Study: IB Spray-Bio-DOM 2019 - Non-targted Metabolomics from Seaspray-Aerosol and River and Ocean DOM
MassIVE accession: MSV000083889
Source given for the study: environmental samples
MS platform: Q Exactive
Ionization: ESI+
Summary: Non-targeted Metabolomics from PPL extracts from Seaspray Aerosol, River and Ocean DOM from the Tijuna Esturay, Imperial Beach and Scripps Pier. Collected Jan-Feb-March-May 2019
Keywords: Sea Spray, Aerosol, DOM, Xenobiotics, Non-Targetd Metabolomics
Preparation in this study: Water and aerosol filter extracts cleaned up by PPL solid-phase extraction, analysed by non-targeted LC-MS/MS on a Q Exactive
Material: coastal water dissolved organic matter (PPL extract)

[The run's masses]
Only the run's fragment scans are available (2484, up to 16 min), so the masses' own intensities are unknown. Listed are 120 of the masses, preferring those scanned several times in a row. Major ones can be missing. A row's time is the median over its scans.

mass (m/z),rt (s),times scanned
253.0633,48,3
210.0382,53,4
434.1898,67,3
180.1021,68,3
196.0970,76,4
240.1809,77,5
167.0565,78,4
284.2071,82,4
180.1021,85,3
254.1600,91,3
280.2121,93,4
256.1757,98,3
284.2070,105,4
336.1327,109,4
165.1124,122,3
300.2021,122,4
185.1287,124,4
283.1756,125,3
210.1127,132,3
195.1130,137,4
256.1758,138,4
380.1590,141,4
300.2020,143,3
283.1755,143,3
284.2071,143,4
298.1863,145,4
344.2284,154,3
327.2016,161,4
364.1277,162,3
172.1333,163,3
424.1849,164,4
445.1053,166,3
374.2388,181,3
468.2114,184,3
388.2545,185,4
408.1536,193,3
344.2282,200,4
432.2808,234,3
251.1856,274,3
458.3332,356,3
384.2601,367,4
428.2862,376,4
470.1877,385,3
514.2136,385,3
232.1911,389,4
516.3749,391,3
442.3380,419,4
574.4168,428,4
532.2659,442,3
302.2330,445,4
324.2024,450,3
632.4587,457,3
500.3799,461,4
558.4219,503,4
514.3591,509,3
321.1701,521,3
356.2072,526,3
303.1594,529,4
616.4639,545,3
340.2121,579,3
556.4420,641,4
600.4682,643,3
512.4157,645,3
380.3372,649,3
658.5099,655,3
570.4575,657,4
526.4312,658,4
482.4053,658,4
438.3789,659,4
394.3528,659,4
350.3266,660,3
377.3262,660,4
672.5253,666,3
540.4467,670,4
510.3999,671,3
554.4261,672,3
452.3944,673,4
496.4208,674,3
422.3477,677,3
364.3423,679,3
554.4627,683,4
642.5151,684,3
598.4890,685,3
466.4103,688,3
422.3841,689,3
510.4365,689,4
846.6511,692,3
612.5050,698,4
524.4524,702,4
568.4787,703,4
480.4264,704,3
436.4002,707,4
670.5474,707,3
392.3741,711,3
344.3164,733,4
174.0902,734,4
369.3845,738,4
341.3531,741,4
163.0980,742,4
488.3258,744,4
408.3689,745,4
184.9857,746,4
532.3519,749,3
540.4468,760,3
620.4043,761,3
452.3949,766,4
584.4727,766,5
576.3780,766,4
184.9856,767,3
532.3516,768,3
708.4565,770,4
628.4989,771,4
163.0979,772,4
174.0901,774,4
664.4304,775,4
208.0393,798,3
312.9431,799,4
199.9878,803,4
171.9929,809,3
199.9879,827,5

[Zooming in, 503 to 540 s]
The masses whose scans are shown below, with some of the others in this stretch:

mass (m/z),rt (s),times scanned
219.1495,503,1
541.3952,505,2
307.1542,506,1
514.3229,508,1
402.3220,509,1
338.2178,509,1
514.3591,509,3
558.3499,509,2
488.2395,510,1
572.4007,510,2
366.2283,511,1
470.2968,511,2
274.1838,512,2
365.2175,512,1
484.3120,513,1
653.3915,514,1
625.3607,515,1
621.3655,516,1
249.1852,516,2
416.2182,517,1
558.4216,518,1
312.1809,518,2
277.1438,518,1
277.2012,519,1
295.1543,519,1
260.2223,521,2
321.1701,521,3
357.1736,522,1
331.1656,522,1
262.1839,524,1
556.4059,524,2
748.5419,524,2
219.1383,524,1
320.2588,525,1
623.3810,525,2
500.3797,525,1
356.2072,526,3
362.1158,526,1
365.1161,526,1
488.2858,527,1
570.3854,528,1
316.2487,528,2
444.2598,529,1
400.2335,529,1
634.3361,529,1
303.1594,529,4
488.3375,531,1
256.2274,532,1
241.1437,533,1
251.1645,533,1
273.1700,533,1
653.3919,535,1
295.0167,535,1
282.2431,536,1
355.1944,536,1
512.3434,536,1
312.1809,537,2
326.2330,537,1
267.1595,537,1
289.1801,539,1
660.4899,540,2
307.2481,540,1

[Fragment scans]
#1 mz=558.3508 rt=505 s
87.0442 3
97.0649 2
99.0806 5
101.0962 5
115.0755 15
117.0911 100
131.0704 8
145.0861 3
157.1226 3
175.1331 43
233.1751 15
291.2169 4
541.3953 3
Ion C25H52NO12+, likely [M+NH4]+ of C25H48O12; structure open.
Assigned peaks: 99.0806 C6H11O+ | 101.0962 C6H13O+ | 115.0755 C6H11O2+ | 117.0911 C6H13O2+ | 131.0704 C6H11O3+ | 175.1331 C9H19O3+ | 233.1751 C12H25O4+ | 291.2169 C15H31O5+

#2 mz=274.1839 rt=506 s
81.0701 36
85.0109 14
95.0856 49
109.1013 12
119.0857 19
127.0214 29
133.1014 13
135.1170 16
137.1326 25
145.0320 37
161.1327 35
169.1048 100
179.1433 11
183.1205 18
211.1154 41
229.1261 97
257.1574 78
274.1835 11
Composition C14H28NO2S+; not identified further.
Assigned peaks: 81.0701 C6H9+ | 85.0109 C4H5S+ | 95.0856 C7H11+ | 109.1013 C8H13+ | 119.0857 C9H11+ | 127.0214 C6H7OS+ | 135.1170 C10H15+ | 137.1326 C10H17+ | 145.0320 C6H9O2S+ | 161.1327 C12H17+ | 169.1048 C10H17S+ | 179.1433 C12H19O+ | 183.1205 C11H19S+ (loss of C3H9NO2) | 211.1154 C12H19OS+ | 229.1261 C12H21O2S+ (loss of C2H7N) | 257.1574 C14H25O2S+ (loss of NH3) | 274.1835 C14H28NO2S+ (precursor)

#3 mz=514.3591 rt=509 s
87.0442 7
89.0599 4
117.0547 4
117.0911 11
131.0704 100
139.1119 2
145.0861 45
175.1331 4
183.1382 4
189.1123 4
Ion C24H52NO10+, likely [M+NH4]+ of C24H48O10; structure open.
Possible structures for C24H48O10 [M+NH4]+ (probability): CC(O)COC(C)COC(C)COC(C)COC(C)COC(C)COC(C)COC(C)C(=O)O (in silico), p=0.13 | CC(O)COC(C)COC(C)COC(C)COC(C)COC(C)COC(C)COCCC(=O)O, p=0.10 | CC(O)COC(C)COC(C)COC(C)C(=O)OC(C)COC(C)COC(C)COC(C)CO, p=0.04 | other, p=0.73
Assigned peaks: 87.0442 C4H7O2+ | 117.0547 C5H9O3+ | 117.0911 C6H13O2+ | 131.0704 C6H11O3+ | 145.0861 C7H13O3+ | 175.1331 C9H19O3+ | 183.1382 C11H19O2+

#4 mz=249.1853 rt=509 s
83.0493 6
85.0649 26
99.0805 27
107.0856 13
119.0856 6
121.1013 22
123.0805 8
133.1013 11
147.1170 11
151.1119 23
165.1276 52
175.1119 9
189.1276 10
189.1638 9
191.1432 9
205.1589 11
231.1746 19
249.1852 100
Composition C16H25O2+; not identified further.
Assigned peaks: 83.0493 C5H7O+ | 85.0649 C5H9O+ | 99.0805 C6H11O+ | 107.0856 C8H11+ | 119.0856 C9H11+ | 121.1013 C9H13+ | 123.0805 C8H11O+ | 147.1170 C11H15+ | 151.1119 C10H15O+ (loss of C6H10O) | 165.1276 C11H17O+ (loss of C5H8O) | 175.1119 C12H15O+ (loss of C4H10O) | 189.1276 C13H17O+ (loss of C3H8O) | 189.1638 C14H21+ (loss of C2H4O2) | 191.1432 C13H19O+ (loss of C3H6O) | 205.1589 C14H21O+ (loss of C2H4O) | 231.1746 C16H23O+ (loss of H2O) | 249.1852 C16H25O2+ (precursor)

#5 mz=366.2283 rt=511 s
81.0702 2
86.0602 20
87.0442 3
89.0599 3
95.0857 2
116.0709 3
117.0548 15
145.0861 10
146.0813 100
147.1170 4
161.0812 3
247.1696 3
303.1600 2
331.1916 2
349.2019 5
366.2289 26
Composition C20H32NO5+; not identified further.
Assigned peaks: 86.0602 C4H8NO+ | 117.0548 C5H9O3+ | 145.0861 C7H13O3+ | 146.0813 C6H12NO3+ | 349.2019 C20H29O5+ (loss of NH3) | 366.2289 C20H32NO5+ (precursor)

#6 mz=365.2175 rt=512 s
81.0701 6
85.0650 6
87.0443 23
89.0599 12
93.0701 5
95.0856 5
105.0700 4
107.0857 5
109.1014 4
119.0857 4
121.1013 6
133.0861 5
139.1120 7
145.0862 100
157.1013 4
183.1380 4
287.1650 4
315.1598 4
Best ion formula, uncertain: C17H33O8+. Another ion of the same compound would help confirm this.
Assigned peaks: 81.0701 C6H9+ | 85.0650 C5H9O+ | 87.0443 C4H7O2+ | 89.0599 C4H9O2+ | 93.0701 C7H9+ | 95.0856 C7H11+ | 107.0857 C8H11+ | 121.1013 C9H13+ | 139.1120 C9H15O+ | 145.0862 C7H13O3+

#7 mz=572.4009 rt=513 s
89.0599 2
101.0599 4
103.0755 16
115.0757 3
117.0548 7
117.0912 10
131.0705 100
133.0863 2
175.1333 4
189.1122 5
Ion C27H58NO11+, likely [M+NH4]+ of C27H54O11; structure open.
Possible structures for C27H54O11 [M+NH4]+ (probability): CC(O)COC(C)COC(C)COC(C)COC(C)COC(C)COC(C)COC(C)COC(C)C(=O)O (in silico), p=0.21 | CC(O)COC(C)COC(C)COC(C)C(=O)OC(C)COC(C)COC(C)COC(C)COC(C)CO, p=0.06 | CC(O)COC(C)COC(C)COC(C)COC(C)COC(C)COC(C)COC(C)COCCC(=O)O, p=0.04 | other, p=0.69
Assigned peaks: 103.0755 C5H11O2+ | 117.0548 C5H9O3+ | 117.0912 C6H13O2+ | 131.0705 C6H11O3+ | 175.1333 C9H19O3+ | 189.1122 C9H17O4+

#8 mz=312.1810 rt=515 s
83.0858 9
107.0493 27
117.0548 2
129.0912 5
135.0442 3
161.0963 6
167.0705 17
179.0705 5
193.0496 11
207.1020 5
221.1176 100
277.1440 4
Ion C16H26NO5+, likely [M+NH4]+ of C16H22O5; structure open.
Assigned peaks: 83.0858 C6H11+ | 107.0493 C7H7O+ | 129.0912 C7H13O2+ | 161.0963 C11H13O+ | 167.0705 C9H11O3+ | 179.0705 C10H11O3+ | 207.1020 C12H15O3+ | 221.1176 C13H17O3+ (loss of C3H9NO2)

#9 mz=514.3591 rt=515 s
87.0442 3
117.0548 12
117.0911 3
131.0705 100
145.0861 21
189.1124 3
Ion C24H52NO10+, likely [M+NH4]+ of C24H48O10; structure open.
Possible structures for C24H48O10 [M+NH4]+ (probability): CC(O)COC(C)COC(C)COC(C)COC(C)COC(C)COC(C)COC(C)C(=O)O (in silico), p=0.13 | CC(O)COC(C)COC(C)COC(C)COC(C)COC(C)COC(C)COCCC(=O)O, p=0.10 | CC(O)COC(C)COC(C)COC(C)C(=O)OC(C)COC(C)COC(C)COC(C)CO, p=0.04 | other, p=0.73
Assigned peaks: 117.0548 C5H9O3+ | 131.0705 C6H11O3+ | 145.0861 C7H13O3+

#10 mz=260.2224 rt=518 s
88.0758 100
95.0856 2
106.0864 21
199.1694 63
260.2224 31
Level 3: related to the [M+H]+ ion of Lauryl diethanolamide, CCCCCCCCCCCC(=O)N(CCO)CCO, with -C2H4 (-28.0313 Da). 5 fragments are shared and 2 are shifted. So [M+H]+ of C14H29NO3. Most simply C2H4 fewer (chain two carbons shorter), position undetermined. The link is tentative.
Assigned peaks: 88.0758 C4H10NO+ | 95.0856 C7H11+ | 106.0864 C4H12NO2+ | 199.1694 C12H23O2+ (loss of C2H7NO) | 260.2224 C14H30NO3+ (precursor)

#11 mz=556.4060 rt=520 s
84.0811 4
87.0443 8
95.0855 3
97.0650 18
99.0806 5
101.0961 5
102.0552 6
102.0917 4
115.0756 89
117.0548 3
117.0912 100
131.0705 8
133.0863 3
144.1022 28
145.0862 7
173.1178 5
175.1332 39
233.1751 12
Composition C27H58NO10+; not identified further.
Assigned peaks: 87.0443 C4H7O2+ | 97.0650 C6H9O+ | 99.0806 C6H11O+ | 101.0961 C6H13O+ | 115.0756 C6H11O2+ | 117.0912 C6H13O2+ | 131.0705 C6H11O3+ | 145.0862 C7H13O3+ | 173.1178 C9H17O3+ | 175.1332 C9H19O3+ | 233.1751 C12H25O4+

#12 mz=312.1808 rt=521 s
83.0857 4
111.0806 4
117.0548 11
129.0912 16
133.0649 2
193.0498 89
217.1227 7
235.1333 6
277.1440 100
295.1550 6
Ion C16H26NO5+, likely [M+NH4]+ of C16H22O5; structure open.
Assigned peaks: 83.0857 C6H11+ | 111.0806 C7H11O+ | 117.0548 C5H9O3+ | 129.0912 C7H13O2+ | 217.1227 C14H17O2+ | 235.1333 C14H19O3+ (loss of C2H7NO2) | 277.1440 C16H21O4+ (loss of H2O + NH3) | 295.1550 C16H23O5+ (loss of NH3)

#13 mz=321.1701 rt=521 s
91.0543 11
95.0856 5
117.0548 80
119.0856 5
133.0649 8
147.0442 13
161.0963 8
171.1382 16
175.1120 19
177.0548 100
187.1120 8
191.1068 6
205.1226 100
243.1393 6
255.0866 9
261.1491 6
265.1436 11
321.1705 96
Composition C18H25O5+; not identified further.
Assigned peaks: 91.0543 C7H7+ | 95.0856 C7H11+ | 117.0548 C5H9O3+ | 119.0856 C9H11+ | 133.0649 C9H9O+ | 147.0442 C9H7O2+ | 161.0963 C11H13O+ | 171.1382 C10H19O2+ | 175.1120 C12H15O+ | 177.0548 C10H9O3+ | 187.1120 C13H15O+ | 191.1068 C12H15O2+ | 205.1226 C13H17O2+ | 261.1491 C16H21O3+ (loss of C2H4O2) | 265.1436 C15H21O4+ (loss of C3H4O) | 321.1705 C18H25O5+ (precursor)

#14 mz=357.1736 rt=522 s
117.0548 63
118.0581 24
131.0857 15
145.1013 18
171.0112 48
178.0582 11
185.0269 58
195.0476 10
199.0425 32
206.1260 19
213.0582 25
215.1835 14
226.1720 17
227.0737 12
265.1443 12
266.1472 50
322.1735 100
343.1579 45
Ion C18H29O5S+, likely [M+H]+ of C18H28O5S; structure open.
Assigned peaks: 117.0548 C5H9O3+ | 131.0857 C10H11+ | 145.1013 C11H13+ | 171.0112 C7H7O3S+ | 185.0269 C8H9O3S+ | 195.0476 C10H11O2S+ | 199.0425 C9H11O3S+ | 213.0582 C10H13O3S+ | 226.1720 C17H22+• | 227.0737 C11H15O3S+ | 265.1443 C15H21O4+ (loss of C3H8OS) | 343.1579 C17H27O5S+ (loss of CH2)

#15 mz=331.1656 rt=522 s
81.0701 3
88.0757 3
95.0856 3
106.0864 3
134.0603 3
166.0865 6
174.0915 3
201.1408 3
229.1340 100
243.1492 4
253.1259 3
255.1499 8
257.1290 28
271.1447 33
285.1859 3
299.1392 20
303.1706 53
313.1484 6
Ion C18H23N2O4+, likely [M+H]+ of C18H22N2O4; structure open.
Assigned peaks: 166.0865 C9H12NO2+ | 229.1340 C14H17N2O+ | 255.1499 C16H19N2O+ (loss of C2H4O3) | 257.1290 C15H17N2O2+ (loss of C3H6O2) | 271.1447 C16H19N2O2+ (loss of C2H4O2) | 299.1392 C17H19N2O3+ (loss of CH4O) | 303.1706 C17H23N2O3+ (loss of CO)

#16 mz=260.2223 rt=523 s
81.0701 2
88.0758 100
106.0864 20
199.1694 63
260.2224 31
Ion C14H30NO3+, likely [M+H]+ of C14H29NO3; structure open.
Assigned peaks: 88.0758 C4H10NO+ | 106.0864 C4H12NO2+ | 199.1694 C12H23O2+ (loss of C2H7NO) | 260.2224 C14H30NO3+ (precursor)

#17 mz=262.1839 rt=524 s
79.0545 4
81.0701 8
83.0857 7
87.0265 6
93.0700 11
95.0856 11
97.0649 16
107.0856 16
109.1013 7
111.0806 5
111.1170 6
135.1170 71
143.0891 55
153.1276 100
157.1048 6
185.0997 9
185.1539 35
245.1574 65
Level 4: C13H27NO2S | [M+H]+.
Assigned peaks: 81.0701 C6H9+ | 83.0857 C6H11+ | 87.0265 C4H7S+ | 93.0700 C7H9+ | 95.0856 C7H11+ | 97.0649 C6H9O+ | 107.0856 C8H11+ | 109.1013 C8H13+ | 111.0806 C7H11O+ | 111.1170 C8H15+ | 135.1170 C10H15+ | 143.0891 C8H15S+ | 153.1276 C10H17O+ | 157.1048 C9H17S+ | 185.0997 C10H17OS+ | 185.1539 C11H21O2+ (loss of C2H7NS) | 245.1574 C13H25O2S+ (loss of NH3)

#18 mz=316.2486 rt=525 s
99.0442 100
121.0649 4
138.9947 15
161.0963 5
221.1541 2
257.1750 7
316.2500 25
Composition C17H34NO4+; not identified further.
Assigned peaks: 99.0442 C5H7O2+ | 161.0963 C11H13O+ | 257.1750 C14H25O4+ (loss of C3H9N) | 316.2500 C17H34NO4+ (precursor)

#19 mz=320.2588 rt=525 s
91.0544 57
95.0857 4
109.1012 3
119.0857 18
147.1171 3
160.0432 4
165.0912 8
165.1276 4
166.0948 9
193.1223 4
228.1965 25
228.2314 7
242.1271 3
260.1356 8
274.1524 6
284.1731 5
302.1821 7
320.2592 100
Composition C20H34NO2+; not identified further.
Assigned peaks: 91.0544 C7H7+ | 95.0857 C7H11+ | 109.1012 C8H13+ | 119.0857 C9H11+ | 147.1171 C11H15+ | 165.0912 C10H13O2+ | 165.1276 C11H17O+ | 193.1223 C12H17O2+ | 228.1965 C13H26NO2+ (loss of C7H8) | 320.2592 C20H34NO2+ (precursor)

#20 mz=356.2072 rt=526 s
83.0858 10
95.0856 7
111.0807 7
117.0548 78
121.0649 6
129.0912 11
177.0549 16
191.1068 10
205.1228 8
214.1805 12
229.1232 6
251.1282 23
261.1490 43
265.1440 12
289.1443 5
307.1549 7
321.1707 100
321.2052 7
Ion C18H30NO6+, likely [M+NH4]+ of C18H26O6; structure open.
Assigned peaks: 83.0858 C6H11+ | 95.0856 C7H11+ | 111.0807 C7H11O+ | 117.0548 C5H9O3+ | 121.0649 C8H9O+ | 129.0912 C7H13O2+ | 177.0549 C10H9O3+ | 191.1068 C12H15O2+ | 205.1228 C13H17O2+ | 214.1805 C12H24NO2+ | 229.1232 C15H17O2+ | 251.1282 C14H19O4+ | 261.1490 C16H21O3+ | 265.1440 C15H21O4+ (loss of C3H9NO2) | 289.1443 C17H21O4+ | 307.1549 C17H23O5+ | 321.1707 C18H25O5+ (loss of H2O + NH3)

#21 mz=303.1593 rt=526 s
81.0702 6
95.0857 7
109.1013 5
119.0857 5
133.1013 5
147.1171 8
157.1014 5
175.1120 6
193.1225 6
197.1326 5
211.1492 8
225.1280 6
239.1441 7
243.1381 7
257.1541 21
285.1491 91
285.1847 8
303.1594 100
Composition C18H23O4+; not identified further.
Assigned peaks: 81.0702 C6H9+ | 95.0857 C7H11+ | 109.1013 C8H13+ | 119.0857 C9H11+ | 147.1171 C11H15+ | 157.1014 C12H13+ | 175.1120 C12H15O+ | 193.1225 C12H17O2+ | 197.1326 C15H17+ | 211.1492 C16H19+ (loss of C2H4O4) | 225.1280 C16H17O+ (loss of C2H6O3) | 239.1441 C17H19O+ (loss of CH2O2 + H2O) | 243.1381 C16H19O2+ (loss of C2H4O2) | 257.1541 C17H21O2+ (loss of CH2O2) | 285.1491 C18H21O3+ (loss of H2O) | 303.1594 C18H23O4+ (precursor)

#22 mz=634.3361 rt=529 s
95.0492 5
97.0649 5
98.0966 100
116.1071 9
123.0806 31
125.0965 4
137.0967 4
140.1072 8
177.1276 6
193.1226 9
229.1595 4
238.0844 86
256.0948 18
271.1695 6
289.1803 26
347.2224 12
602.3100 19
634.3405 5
Tentative formulas, best first: C30H53NO11P+, score 0.28. Mass differences fit CH4O to 602.3100. Fragments with one fitting formula: 140.1072 C8H14NO+, 123.0806 C8H11O+, 116.1071 C6H14NO+, 98.0966 C6H12N+.

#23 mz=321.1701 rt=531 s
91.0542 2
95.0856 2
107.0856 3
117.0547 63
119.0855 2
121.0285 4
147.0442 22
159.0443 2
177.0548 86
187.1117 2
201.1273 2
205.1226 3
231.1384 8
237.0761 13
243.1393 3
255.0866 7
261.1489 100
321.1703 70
Elutes with scan 20, and the two masses fit one molecule, C18H26O6, as [M+NH4]+ there and [M+H-H2O]+ here. So this ion is probably C18H25O5+.
Assigned peaks: 117.0547 C5H9O3+ | 147.0442 C9H7O2+ | 177.0548 C10H9O3+ | 231.1384 C15H19O2+ (loss of C3H6O3) | 237.0761 C12H13O5+ (loss of C6H12) | 261.1489 C16H21O3+ (loss of C2H4O2) | 321.1703 C18H25O5+ (precursor)

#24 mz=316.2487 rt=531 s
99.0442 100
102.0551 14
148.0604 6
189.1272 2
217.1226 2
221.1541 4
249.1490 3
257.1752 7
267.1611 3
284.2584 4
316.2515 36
Composition C17H34NO4+; not identified further.
Assigned peaks: 99.0442 C5H7O2+ | 102.0551 C4H8NO2+ | 148.0604 C5H10NO4+ | 257.1752 C14H25O4+ (loss of C3H9N) | 316.2515 C17H34NO4+ (precursor)

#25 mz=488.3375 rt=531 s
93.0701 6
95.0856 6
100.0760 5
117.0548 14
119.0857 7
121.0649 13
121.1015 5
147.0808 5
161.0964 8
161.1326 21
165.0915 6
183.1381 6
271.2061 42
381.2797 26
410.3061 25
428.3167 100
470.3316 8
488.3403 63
Composition C29H46NO5+; not identified further.
Assigned peaks: 93.0701 C7H9+ | 95.0856 C7H11+ | 100.0760 C5H10NO+ | 117.0548 C5H9O3+ | 119.0857 C9H11+ | 121.0649 C8H9O+ | 121.1015 C9H13+ | 147.0808 C10H11O+ | 161.0964 C11H13O+ | 161.1326 C12H17+ | 165.0915 C10H13O2+ | 183.1381 C11H19O2+ | 271.2061 C19H27O+ | 381.2797 C26H37O2+ | 410.3061 C27H40NO2+ (loss of C2H6O3) | 428.3167 C27H42NO3+ (loss of C2H4O2) | 488.3403 C29H46NO5+ (precursor)

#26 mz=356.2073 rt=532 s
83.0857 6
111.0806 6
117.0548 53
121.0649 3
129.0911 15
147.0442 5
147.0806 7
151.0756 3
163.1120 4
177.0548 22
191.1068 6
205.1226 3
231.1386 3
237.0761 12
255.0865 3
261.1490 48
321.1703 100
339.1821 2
Composition C18H30NO6+; not identified further.
Assigned peaks: 83.0857 C6H11+ | 111.0806 C7H11O+ | 117.0548 C5H9O3+ | 129.0911 C7H13O2+ | 147.0442 C9H7O2+ | 147.0806 C10H11O+ | 177.0548 C10H9O3+ | 191.1068 C12H15O2+ | 261.1490 C16H21O3+ | 321.1703 C18H25O5+ (loss of H2O + NH3)

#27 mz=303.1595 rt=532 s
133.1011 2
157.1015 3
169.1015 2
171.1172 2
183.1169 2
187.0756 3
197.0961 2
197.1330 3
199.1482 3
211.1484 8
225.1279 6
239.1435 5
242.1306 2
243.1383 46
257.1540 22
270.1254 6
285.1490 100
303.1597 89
Composition C18H23O4+; not identified further.
Assigned peaks: 211.1484 C16H19+ (loss of C2H4O4) | 225.1279 C16H17O+ (loss of C2H6O3) | 239.1435 C17H19O+ (loss of CH2O2 + H2O) | 243.1383 C16H19O2+ (loss of C2H4O2) | 257.1540 C17H21O2+ (loss of CH2O2) | 285.1490 C18H21O3+ (loss of H2O) | 303.1597 C18H23O4+ (precursor)

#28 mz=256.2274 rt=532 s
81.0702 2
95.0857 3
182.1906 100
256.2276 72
Ion C15H30NO2+, likely [M+H]+ of C15H29NO2; structure open.
Assigned peaks: 182.1906 C12H24N+ (loss of C3H6O2) | 256.2276 C15H30NO2+ (precursor)

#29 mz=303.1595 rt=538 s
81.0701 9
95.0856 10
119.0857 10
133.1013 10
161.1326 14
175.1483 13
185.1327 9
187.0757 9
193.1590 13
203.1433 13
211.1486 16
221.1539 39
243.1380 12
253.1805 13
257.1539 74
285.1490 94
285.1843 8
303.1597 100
Composition C18H23O4+; not identified further.
Assigned peaks: 81.0701 C6H9+ | 95.0856 C7H11+ | 119.0857 C9H11+ | 161.1326 C12H17+ | 175.1483 C13H19+ | 185.1327 C14H17+ | 187.0757 C12H11O2+ | 203.1433 C14H19O+ | 211.1486 C16H19+ (loss of C2H4O4) | 221.1539 C14H21O2+ (loss of C4H2O2) | 243.1380 C16H19O2+ (loss of C2H4O2) | 257.1539 C17H21O2+ (loss of CH2O2) | 285.1490 C18H21O3+ (loss of H2O) | 303.1597 C18H23O4+ (precursor)

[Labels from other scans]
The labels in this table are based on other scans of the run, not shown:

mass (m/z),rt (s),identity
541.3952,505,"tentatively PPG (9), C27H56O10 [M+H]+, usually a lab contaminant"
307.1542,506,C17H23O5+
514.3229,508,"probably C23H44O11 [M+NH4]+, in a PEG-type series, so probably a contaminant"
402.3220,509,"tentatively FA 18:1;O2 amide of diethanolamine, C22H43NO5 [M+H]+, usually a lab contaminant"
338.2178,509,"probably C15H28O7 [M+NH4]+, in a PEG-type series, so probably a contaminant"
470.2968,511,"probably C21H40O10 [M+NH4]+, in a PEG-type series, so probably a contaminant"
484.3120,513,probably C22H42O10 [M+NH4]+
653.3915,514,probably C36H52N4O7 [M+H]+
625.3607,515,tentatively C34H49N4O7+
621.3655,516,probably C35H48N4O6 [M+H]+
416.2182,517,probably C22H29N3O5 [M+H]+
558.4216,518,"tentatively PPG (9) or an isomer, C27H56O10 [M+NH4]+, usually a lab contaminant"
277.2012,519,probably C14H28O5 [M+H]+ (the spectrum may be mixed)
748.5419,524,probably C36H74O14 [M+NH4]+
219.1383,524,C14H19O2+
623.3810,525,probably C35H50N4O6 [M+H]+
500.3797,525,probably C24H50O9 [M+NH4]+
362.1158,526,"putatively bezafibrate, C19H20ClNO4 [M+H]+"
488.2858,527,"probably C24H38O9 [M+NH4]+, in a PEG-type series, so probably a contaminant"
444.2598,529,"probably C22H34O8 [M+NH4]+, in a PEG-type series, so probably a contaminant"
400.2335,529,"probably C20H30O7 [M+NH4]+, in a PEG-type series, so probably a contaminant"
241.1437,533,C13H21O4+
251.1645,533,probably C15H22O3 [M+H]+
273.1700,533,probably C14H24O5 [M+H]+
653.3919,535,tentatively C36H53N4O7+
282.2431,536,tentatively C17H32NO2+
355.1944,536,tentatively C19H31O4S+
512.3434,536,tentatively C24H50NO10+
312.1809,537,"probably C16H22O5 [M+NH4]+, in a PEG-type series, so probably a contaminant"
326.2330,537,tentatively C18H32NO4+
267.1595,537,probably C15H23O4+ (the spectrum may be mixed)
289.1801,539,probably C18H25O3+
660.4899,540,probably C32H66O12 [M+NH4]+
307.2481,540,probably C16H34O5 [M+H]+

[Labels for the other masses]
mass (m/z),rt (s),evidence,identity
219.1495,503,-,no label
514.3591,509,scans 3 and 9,probably C24H48O10 [M+NH4]+
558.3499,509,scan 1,"probably C25H48O12 [M+NH4]+, in a PEG-type series, so probably a contaminant"
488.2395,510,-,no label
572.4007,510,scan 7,probably C27H54O11 [M+NH4]+
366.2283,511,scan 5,C20H32NO5+
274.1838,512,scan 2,C14H28NO2S+
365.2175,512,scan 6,tentatively C17H33O8+
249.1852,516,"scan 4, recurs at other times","C16H25O2+ (perhaps background, or a peak's tail)"
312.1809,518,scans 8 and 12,"probably C16H22O5 [M+NH4]+, in a PEG-type series, so probably a contaminant"
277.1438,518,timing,"probably [M+H-H2O]+ of the molecule that gives 312.1809 (C16H22O5), in a PEG-type series, so probably a contaminant"
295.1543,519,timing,"probably [M+H]+ of the molecule that gives 312.1809 (C16H22O5), in a PEG-type series, so probably a contaminant"
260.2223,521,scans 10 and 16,probably C14H29NO3 [M+H]+
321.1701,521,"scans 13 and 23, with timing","probably [M+H-H2O]+ of the molecule that gives 356.2072 (C18H26O6), in a PEG-type series, so probably a contaminant"
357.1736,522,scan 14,probably C18H28O5S [M+H]+
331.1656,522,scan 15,probably C18H22N2O4 [M+H]+
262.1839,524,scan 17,probably C13H27NO2S [M+H]+
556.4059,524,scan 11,C27H58NO10+
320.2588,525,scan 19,C20H34NO2+
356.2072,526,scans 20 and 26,"probably C18H26O6 [M+NH4]+, in a PEG-type series, so probably a contaminant"
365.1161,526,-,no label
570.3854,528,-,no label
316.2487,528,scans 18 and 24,C17H34NO4+
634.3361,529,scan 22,no label
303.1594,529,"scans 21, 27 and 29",C18H23O4+
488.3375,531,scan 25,C29H46NO5+
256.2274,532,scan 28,probably C15H29NO2 [M+H]+
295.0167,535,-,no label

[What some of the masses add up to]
- At 518 s, 3 masses probably come from one molecule, C16H22O5, in a PEG-type series, so probably a contaminant: 312.1809 [M+NH4]+, 295.1543 [M+H]+ and 277.1438 [M+H-H2O]+.
- At 526 s, 2 masses probably come from one molecule, C18H26O6, in a PEG-type series, so probably a contaminant: 356.2072 [M+NH4]+ and 321.1701 [M+H-H2O]+.